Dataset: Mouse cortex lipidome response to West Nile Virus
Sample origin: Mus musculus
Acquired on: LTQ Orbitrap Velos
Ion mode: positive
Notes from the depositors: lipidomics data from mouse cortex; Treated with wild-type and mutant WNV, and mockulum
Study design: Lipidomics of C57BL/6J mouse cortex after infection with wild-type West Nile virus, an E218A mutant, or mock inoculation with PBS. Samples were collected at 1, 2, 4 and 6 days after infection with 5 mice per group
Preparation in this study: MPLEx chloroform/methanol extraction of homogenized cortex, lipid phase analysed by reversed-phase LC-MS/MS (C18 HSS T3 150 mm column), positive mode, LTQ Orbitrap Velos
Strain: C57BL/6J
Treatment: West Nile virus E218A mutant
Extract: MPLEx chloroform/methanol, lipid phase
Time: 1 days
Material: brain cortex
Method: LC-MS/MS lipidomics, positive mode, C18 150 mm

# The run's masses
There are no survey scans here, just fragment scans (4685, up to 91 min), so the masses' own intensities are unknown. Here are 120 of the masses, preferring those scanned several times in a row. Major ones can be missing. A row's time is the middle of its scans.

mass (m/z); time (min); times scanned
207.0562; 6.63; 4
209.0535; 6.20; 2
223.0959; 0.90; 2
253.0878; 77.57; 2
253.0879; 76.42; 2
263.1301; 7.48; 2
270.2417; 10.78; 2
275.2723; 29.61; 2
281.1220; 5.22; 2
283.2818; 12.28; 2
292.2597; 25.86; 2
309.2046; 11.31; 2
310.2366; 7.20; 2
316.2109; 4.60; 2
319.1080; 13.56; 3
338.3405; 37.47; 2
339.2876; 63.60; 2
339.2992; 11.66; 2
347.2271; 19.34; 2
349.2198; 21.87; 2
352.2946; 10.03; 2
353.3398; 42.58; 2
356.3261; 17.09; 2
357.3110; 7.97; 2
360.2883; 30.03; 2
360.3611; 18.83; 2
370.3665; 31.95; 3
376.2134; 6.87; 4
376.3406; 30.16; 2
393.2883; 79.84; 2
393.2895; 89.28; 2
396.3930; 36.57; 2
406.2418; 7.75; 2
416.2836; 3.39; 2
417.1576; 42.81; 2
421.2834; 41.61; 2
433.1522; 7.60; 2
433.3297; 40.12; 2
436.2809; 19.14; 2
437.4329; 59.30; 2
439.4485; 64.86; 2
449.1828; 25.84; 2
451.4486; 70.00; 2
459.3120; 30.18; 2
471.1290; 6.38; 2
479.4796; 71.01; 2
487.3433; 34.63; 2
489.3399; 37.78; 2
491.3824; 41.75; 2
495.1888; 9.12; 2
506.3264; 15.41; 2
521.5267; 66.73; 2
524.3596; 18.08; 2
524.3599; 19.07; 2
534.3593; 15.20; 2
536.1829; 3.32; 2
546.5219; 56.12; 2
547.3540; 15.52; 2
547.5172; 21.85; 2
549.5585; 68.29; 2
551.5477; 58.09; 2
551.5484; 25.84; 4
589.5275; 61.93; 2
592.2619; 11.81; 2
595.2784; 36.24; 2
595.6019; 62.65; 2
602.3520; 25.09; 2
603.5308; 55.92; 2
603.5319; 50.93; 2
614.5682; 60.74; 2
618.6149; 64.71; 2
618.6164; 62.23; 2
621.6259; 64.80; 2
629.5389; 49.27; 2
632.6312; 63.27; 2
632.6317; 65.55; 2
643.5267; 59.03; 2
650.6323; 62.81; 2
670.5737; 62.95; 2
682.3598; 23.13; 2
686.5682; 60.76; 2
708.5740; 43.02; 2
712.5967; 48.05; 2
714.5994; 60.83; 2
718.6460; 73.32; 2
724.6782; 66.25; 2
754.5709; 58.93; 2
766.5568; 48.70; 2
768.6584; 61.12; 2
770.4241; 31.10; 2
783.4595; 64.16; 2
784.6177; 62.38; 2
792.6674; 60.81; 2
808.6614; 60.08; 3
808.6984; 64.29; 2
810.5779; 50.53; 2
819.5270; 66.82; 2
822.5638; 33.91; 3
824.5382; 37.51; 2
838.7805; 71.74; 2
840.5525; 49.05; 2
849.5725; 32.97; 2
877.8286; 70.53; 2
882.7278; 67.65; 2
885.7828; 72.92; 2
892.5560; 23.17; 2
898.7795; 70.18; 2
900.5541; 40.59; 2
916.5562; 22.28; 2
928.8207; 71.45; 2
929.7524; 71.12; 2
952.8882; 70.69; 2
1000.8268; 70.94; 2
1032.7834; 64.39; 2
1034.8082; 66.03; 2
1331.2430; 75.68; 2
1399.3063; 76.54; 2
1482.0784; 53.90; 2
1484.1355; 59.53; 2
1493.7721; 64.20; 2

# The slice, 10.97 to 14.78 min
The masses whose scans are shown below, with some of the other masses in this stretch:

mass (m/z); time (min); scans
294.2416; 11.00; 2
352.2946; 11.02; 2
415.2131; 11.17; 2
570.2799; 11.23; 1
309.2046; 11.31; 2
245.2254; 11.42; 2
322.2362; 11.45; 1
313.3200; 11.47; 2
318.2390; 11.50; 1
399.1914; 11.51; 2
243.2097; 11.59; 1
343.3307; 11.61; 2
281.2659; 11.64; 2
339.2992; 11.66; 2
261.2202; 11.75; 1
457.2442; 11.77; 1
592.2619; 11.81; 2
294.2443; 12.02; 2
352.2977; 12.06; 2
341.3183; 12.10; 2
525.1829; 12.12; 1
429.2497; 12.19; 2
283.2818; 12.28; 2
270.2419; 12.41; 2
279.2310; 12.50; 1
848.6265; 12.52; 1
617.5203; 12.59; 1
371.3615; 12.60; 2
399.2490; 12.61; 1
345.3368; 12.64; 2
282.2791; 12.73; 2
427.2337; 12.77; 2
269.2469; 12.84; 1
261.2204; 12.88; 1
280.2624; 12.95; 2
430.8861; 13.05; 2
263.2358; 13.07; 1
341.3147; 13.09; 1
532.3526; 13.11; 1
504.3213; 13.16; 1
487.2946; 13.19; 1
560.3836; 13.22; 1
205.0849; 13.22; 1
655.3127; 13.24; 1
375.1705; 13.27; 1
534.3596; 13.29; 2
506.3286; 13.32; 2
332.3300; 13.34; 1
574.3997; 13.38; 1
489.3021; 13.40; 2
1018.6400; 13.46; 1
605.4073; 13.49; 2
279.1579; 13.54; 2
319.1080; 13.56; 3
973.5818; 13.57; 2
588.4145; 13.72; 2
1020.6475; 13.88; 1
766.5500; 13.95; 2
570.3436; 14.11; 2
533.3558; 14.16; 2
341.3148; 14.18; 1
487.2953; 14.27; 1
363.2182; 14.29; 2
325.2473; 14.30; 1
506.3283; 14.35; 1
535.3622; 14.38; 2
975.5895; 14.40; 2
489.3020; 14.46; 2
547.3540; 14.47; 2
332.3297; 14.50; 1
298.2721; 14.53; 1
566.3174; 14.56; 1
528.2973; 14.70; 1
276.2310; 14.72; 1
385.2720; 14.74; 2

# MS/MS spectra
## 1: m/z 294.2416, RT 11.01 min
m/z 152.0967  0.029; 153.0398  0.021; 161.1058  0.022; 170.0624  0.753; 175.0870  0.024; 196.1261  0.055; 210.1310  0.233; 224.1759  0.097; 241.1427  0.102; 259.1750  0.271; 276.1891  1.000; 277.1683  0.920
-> The ion is C18H32NO2+. This scan alone may not settle the call. Some main peaks are unassigned, so the spectrum may be mixed.

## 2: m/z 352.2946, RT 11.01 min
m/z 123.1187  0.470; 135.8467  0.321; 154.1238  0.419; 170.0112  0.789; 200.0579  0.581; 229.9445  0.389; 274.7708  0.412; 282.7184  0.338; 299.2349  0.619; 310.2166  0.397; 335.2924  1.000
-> Tentative composition C20H38N3O2+. This scan alone may not settle the call.

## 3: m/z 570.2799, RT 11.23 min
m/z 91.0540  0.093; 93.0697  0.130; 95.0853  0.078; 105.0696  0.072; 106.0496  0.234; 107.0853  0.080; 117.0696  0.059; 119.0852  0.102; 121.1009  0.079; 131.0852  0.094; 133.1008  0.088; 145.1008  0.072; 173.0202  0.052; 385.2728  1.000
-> Lipid LPS 22:6 (C28H44NO9P, [M+H]+), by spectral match. Belongs to lysophosphatidylserine.
Peaks:
- 91.0540: C7H7+
- 93.0697: C7H9+
- 95.0853: C7H11+
- 105.0696: C8H9+
- 106.0496: C3H8NO3+
- 107.0853: C8H11+
- 117.0696: C9H9+
- 119.0852: C9H11+
- 121.1009: C9H13+
- 131.0852: C10H11+
- 133.1008: C10H13+
- 145.1008: C11H13+
- 173.0202: C3H10O6P+
- 385.2728: C25H37O3+

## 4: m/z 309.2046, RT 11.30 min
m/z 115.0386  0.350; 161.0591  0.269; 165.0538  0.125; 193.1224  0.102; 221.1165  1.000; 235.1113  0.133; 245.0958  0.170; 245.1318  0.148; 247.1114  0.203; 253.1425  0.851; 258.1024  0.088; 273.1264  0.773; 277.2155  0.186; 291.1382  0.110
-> Tentative composition C18H29O4+. Confidence 0.70.
Peaks:
- 115.0386: C5H7O3+
- 161.0591: C10H9O2+
- 165.0538: C9H9O3+
- 193.1224: C12H17O2+
- 221.1165: C13H17O3+ loss of C5H12O
- 253.1425: C14H21O4+ loss of C4H8

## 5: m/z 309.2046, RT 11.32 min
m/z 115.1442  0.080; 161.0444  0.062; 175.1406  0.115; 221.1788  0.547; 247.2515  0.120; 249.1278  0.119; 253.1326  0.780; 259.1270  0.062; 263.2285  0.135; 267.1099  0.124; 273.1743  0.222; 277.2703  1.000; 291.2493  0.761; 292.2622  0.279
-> The ion is C18H29O4+. This scan alone may not settle the call. Some main peaks are unassigned, so the spectrum may be mixed.

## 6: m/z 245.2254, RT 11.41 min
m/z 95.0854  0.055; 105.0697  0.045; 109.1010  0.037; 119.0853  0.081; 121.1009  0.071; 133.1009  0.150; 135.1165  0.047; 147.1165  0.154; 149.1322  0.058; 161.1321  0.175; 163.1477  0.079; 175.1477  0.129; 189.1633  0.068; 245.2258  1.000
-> The ion is C18H29+. Confidence 1.00.
Peaks:
- 95.0854: C7H11+
- 105.0697: C8H9+
- 109.1010: C8H13+
- 119.0853: C9H11+
- 121.1009: C9H13+
- 133.1009: C10H13+
- 135.1165: C10H15+
- 147.1165: C11H15+ loss of C7H14
- 149.1322: C11H17+ loss of C7H12
- 161.1321: C12H17+ loss of C6H12
- 163.1477: C12H19+ loss of C6H10
- 175.1477: C13H19+ loss of C5H10
- 189.1633: C14H21+ loss of C4H8
- 245.2258: precursor

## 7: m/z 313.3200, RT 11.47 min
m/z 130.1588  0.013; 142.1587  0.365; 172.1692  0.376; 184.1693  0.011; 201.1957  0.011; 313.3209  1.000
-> C19H41N2O+; most likely C19H40N2O as [M+H]+. No structure assigned. Confidence 1.00. Likely class: Carboxylic acids and derivatives.
Chance of each structure for C19H40N2O [M+H]+:
- CCCCCCCCNCCC(=O)NCCCCCCCC (in silico) 10%
- none of these 90%
Peaks:
- 142.1587: C9H20N+
- 172.1692: C10H22NO+
- 313.3209: precursor

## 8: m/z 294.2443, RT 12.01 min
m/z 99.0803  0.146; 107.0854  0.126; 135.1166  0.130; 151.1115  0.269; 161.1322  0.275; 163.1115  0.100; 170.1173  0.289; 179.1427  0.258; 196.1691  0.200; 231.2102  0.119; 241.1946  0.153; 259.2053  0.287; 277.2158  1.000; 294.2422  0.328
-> Tentative composition C18H32NO2+. Confidence 0.80.
Peaks:
- 99.0803: C6H11O+
- 107.0854: C8H11+
- 135.1166: C10H15+
- 151.1115: C10H15O+
- 161.1322: C12H17+
- 163.1115: C11H15O+
- 170.1173: C9H16NO2+
- 179.1427: C12H19O+
- 196.1691: C12H22NO+ loss of C6H10O
- 231.2102: C17H27+ loss of CH5NO2
- 241.1946: C18H25+ loss of 2 H2O + NH3
- 259.2053: C18H27O+ loss of H2O + NH3
- 277.2158: C18H29O2+ loss of NH3
- 294.2422: precursor

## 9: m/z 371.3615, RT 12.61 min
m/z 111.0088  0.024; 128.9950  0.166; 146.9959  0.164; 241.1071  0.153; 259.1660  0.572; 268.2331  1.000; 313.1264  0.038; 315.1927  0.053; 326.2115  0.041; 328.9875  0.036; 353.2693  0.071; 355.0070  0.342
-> Tentative composition C22H47N2O2+. This scan alone may not settle the call. Some main peaks are unassigned, so the spectrum may be mixed.

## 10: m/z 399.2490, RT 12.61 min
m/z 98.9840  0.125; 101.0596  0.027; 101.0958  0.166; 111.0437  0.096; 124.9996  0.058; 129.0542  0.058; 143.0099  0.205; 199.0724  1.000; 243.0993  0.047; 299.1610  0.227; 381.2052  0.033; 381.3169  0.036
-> C18H39O7P, [M+H]+: Tri(butoxyethyl)phosphate or an isomer (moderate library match). CCCCOCCOP(=O)(OCCOCCCC)OCCOCCCC. Belongs to Organic phosphoric acids and derivatives.
Peaks:
- 98.9840: H4O4P+
- 101.0958: C6H13O+
- 124.9996: C2H6O4P+
- 143.0099: C2H8O5P+
- 199.0724: C6H16O5P+
- 243.0993: C8H20O6P+
- 299.1610: C12H28O6P+

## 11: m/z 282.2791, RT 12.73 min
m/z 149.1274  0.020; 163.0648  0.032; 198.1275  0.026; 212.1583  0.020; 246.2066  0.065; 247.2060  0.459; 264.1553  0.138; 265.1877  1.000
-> Tentative composition C18H36NO+. This scan alone may not settle the call. Some main peaks are unassigned, so the spectrum may be mixed.

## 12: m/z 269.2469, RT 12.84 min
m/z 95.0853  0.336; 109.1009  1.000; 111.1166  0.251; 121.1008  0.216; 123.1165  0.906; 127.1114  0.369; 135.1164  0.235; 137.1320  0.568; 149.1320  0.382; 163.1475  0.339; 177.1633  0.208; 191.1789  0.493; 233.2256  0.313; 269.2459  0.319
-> C17H33O2+; most likely C17H32O2 as [M+H]+. No structure assigned. Confidence 0.85.
Peaks:
- 95.0853: C7H11+
- 109.1009: C8H13+
- 111.1166: C8H15+
- 121.1008: C9H13+
- 123.1165: C9H15+
- 127.1114: C8H15O+
- 135.1164: C10H15+
- 137.1320: C10H17+
- 191.1789: C14H23+
- 233.2256: C17H29+ loss of 2 H2O
- 269.2459: precursor

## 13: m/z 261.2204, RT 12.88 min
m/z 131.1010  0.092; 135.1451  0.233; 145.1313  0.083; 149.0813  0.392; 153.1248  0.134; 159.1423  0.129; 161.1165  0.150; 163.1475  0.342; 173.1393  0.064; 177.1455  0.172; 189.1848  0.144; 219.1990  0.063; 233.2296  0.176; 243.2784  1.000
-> The ion is C18H29O+. This scan alone may not settle the call. Some main peaks are unassigned, so the spectrum may be mixed.

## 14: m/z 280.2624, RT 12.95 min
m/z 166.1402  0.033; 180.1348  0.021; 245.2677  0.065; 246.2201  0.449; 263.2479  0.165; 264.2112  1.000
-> Tentative composition C18H34NO+. Some main peaks are unassigned, so the spectrum may be mixed.

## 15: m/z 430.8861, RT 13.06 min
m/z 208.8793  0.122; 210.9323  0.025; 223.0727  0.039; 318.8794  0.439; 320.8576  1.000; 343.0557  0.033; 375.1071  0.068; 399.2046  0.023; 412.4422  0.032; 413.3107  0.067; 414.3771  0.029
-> Likely inorganic or metal-containing ion. Confidence 0.80.

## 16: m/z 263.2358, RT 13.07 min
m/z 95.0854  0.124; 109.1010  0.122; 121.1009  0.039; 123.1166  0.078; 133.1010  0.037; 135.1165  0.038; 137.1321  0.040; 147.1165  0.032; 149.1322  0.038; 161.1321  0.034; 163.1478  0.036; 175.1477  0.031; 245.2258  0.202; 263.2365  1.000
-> The ion is C18H31O+. Confidence 1.00. Likely class: Fatty Acyls.
Peaks:
- 95.0854: C7H11+
- 109.1010: C8H13+
- 121.1009: C9H13+
- 123.1166: C9H15+
- 133.1010: C10H13+
- 135.1165: C10H15+
- 137.1321: C10H17+
- 147.1165: C11H15+
- 149.1322: C11H17+
- 161.1321: C12H17+
- 163.1478: C12H19+
- 175.1477: C13H19+ loss of C5H12O
- 245.2258: C18H29+ loss of H2O
- 263.2365: precursor

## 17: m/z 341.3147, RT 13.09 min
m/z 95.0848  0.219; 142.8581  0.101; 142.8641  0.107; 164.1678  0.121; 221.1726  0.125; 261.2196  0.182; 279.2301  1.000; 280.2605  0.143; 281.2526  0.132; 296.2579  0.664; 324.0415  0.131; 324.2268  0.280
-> Tentative composition C20H41N2O2+. This scan alone may not settle the call.

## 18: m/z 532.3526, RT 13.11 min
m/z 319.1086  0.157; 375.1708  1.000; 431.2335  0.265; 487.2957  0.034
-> Tentative formulas, best first: C31H51NO4P+ 0.38.

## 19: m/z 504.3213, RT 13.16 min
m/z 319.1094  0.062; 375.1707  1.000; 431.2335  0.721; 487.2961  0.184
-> Tentative composition C29H47NO4P+. Confidence 0.59.
Chance of each structure for C29H43O4P [M+NH4]+:
- CC(C)(C)c1cc2c(c(C(C)(C)C)c1)OP(=O)(O)Oc1c(cc(C(C)(C)C)cc1C(C)(C)C)C2 47%
- none of these 53%
Peaks:
- 319.1094: C17H20O4P+
- 375.1707: C21H28O4P+
- 431.2335: C25H36O4P+ loss of C4H11N
- 487.2961: C29H44O4P+ loss of NH3

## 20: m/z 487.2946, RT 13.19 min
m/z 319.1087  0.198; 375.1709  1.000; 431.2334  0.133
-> [M+H]+ of C29H43O4P; best candidate, uncertain: CC(C)(C)c1cc2c(c(C(C)(C)C)c1)OP(=O)(O)Oc1c(cc(C(C)(C)C)cc1C(C)(C)C)C2. Confidence 0.54. Likely class: Organic phosphoric acids and derivatives.
Chance of each structure for C29H43O4P [M+H]+:
- CC(C)(C)c1cc2c(c(C(C)(C)C)c1)OP(=O)(O)Oc1c(cc(C(C)(C)C)cc1C(C)(C)C)C2 54%
- CC(C)(C)c1ccc2c(C(C)(C)C)c1Cc1c(C(C)(C)C)ccc(c1C(C)(C)C)OP(=O)(O)O2 4%
- COP1(=O)Oc2c(cc(C(C)(C)C)cc2C(C)(C)C)-c2cc(C(C)(C)C)cc(C(C)(C)C)c2O1 4%
- CC(C)(C)c1cc2c(c(C(C)(C)C)c1)Cc1c(cc(C(C)(C)C)cc1C(C)(C)C)OP(=O)(O)O2 4%
- none of these 34%
Peaks:
- 319.1087: C17H20O4P+
- 375.1709: C21H28O4P+
- 431.2334: C25H36O4P+ loss of C4H8

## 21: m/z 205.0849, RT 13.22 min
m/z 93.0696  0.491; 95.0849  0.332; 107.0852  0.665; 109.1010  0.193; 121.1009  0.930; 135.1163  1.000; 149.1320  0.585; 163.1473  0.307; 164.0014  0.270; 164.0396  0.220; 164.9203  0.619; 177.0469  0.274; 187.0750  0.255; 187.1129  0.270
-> The ion is C12H13O3+. This scan alone may not settle the call.

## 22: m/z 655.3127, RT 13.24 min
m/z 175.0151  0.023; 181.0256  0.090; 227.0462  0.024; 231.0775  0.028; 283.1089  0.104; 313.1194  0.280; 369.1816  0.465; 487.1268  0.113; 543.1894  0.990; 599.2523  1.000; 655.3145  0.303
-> Losses from the precursor: C4H8 to 599.2523. Tentative formulas, best first: C40H44N2NaO5+ 0.25.

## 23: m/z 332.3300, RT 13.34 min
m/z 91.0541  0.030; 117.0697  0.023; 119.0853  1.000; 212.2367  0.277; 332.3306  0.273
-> The ion is C23H42N+. Confidence 1.00. Likely class: Benzene and substituted derivatives.
Peaks:
- 119.0853: C9H11+
- 212.2367: C14H30N+
- 332.3306: precursor

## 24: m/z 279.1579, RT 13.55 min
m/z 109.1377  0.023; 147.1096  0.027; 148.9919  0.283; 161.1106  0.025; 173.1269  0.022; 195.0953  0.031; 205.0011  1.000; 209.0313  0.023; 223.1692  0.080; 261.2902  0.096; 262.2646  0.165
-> The ion is C16H23O4+. This scan alone may not settle the call. Some main peaks are unassigned, so the spectrum may be mixed.

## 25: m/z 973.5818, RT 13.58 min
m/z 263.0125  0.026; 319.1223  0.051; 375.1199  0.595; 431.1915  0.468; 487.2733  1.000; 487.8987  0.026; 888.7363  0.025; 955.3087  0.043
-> Tentative composition C58H87O8P2+. This scan alone may not settle the call. Confidence 0.82.
Peaks:
- 319.1223: C14H25O4P2+

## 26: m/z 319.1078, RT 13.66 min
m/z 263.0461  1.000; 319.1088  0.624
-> Tentative composition C16H16FN2O4+. This scan alone may not settle the call. Confidence 0.82.
Peaks:
- 263.0461: C12H8FN2O4+ loss of C4H8
- 319.1088: precursor

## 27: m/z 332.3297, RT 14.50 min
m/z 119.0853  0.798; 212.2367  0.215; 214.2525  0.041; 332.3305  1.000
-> The ion is C23H42N+. Confidence 1.00. Likely class: Benzene and substituted derivatives.
Peaks:
- 119.0853: C9H11+
- 212.2367: C14H30N+
- 214.2525: C14H32N+
- 332.3305: precursor

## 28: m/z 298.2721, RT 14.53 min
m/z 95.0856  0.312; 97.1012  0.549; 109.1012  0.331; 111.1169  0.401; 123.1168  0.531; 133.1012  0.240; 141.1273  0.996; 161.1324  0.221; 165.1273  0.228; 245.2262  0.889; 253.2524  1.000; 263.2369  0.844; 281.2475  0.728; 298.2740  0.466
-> The ion is C18H36NO2+. Confidence 0.98.
Peaks:
- 95.0856: C7H11+
- 97.1012: C7H13+
- 109.1012: C8H13+
- 111.1169: C8H15+
- 123.1168: C9H15+
- 133.1012: C10H13+
- 141.1273: C9H17O+
- 161.1324: C12H17+
- 245.2262: C18H29+ loss of 2 H2O + NH3
- 253.2524: C17H33O+ loss of CH3NO
- 263.2369: C18H31O+ loss of H2O + NH3
- 281.2475: C18H33O2+ loss of NH3
- 298.2740: precursor

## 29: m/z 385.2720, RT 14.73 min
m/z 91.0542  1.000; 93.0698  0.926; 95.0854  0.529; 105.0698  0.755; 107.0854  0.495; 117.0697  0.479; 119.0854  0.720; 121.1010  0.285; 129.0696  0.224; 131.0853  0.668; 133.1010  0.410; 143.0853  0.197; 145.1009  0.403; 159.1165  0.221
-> The ion is C25H37O3+. Confidence 1.00.
Peaks:
- 91.0542: C7H7+
- 93.0698: C7H9+
- 95.0854: C7H11+
- 105.0698: C8H9+
- 107.0854: C8H11+
- 117.0697: C9H9+
- 119.0854: C9H11+
- 121.1010: C9H13+
- 129.0696: C10H9+
- 131.0853: C10H11+
- 133.1010: C10H13+
- 143.0853: C11H11+
- 145.1009: C11H13+
- 159.1165: C12H15+

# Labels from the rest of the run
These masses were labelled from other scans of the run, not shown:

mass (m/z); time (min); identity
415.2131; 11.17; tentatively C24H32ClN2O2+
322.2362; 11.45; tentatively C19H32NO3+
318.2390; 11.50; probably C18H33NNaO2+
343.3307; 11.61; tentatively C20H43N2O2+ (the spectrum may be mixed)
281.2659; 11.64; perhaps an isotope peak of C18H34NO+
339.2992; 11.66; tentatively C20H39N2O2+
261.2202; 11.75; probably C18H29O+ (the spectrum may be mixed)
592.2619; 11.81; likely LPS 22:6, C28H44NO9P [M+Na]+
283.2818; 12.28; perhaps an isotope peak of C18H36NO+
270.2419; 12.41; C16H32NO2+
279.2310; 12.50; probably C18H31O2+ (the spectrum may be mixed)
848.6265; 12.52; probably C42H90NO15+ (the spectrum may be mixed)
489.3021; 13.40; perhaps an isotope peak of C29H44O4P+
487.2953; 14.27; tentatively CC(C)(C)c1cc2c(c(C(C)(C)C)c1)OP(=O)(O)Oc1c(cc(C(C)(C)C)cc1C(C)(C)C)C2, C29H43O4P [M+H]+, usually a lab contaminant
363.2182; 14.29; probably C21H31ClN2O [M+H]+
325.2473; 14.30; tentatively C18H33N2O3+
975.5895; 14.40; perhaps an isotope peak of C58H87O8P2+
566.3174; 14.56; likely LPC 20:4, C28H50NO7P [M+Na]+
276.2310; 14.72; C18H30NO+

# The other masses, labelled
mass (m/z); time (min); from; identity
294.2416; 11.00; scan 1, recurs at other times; probably C18H32NO2+ (the spectrum may be mixed) (perhaps background, or a peak's tail)
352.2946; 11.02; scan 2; tentatively C20H38N3O2+
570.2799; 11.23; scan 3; putatively LPS 22:6, C28H44NO9P [M+H]+
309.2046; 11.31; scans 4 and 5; tentatively C18H29O4+
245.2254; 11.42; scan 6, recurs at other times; C18H29+ (perhaps background, or a peak's tail)
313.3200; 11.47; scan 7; probably C19H40N2O [M+H]+
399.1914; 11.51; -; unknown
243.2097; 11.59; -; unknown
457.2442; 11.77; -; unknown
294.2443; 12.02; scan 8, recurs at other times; tentatively C18H32NO2+ (perhaps background, or a peak's tail)
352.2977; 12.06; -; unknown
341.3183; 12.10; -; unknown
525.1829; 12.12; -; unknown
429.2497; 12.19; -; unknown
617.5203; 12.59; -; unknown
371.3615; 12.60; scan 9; tentatively C22H47N2O2+ (the spectrum may be mixed)
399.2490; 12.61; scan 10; tentatively Tri(butoxyethyl)phosphate or an isomer, C18H39O7P [M+H]+, usually a lab contaminant
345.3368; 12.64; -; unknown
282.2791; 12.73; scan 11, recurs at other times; tentatively C18H36NO+ (the spectrum may be mixed) (perhaps background, or a peak's tail)
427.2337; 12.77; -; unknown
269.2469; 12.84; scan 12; probably C17H32O2 [M+H]+
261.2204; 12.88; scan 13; probably C18H29O+ (the spectrum may be mixed)
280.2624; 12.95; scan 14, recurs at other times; tentatively C18H34NO+ (the spectrum may be mixed) (perhaps background, or a peak's tail)
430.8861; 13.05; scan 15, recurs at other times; probably an inorganic or metal-containing ion (perhaps background, or a peak's tail)
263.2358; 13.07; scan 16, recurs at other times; C18H31O+ (perhaps background, or a peak's tail)
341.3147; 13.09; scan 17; tentatively C20H41N2O2+
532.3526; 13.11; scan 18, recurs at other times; unknown (perhaps background, or a peak's tail)
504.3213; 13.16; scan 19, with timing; probably [M+NH4]+ of the molecule that gives 487.2946 (C29H43O4P), usually a lab contaminant
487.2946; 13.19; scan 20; tentatively CC(C)(C)c1cc2c(c(C(C)(C)C)c1)OP(=O)(O)Oc1c(cc(C(C)(C)C)cc1C(C)(C)C)C2, C29H43O4P [M+H]+, usually a lab contaminant
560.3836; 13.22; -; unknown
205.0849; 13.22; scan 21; probably C12H13O3+
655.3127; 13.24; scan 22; unknown
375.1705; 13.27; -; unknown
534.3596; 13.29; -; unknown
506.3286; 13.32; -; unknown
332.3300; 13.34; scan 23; C23H42N+
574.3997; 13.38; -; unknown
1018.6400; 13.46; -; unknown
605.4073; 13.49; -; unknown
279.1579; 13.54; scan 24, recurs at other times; probably C16H23O4+ (the spectrum may be mixed) (perhaps background, or a peak's tail)
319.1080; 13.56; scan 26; tentatively C16H16FN2O4+
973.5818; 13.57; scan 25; tentatively C58H87O8P2+
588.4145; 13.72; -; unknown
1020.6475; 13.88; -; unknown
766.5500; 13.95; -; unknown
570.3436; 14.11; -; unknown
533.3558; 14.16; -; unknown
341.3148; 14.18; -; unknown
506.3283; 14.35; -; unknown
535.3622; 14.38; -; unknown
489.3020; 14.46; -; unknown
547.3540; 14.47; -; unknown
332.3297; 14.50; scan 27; C23H42N+
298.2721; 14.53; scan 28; C18H36NO2+
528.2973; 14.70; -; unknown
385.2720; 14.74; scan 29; C25H37O3+

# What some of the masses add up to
- At 13.19 min, 2 masses probably come from one molecule, tentatively CC(C)(C)c1cc2c(c(C(C)(C)C)c1)OP(=O)(O)Oc1c(cc(C(C)(C)C)cc1C(C)(C)C)C2 (C29H43O4P), usually a lab contaminant: 487.2946 [M+H]+ and 504.3213 [M+NH4]+.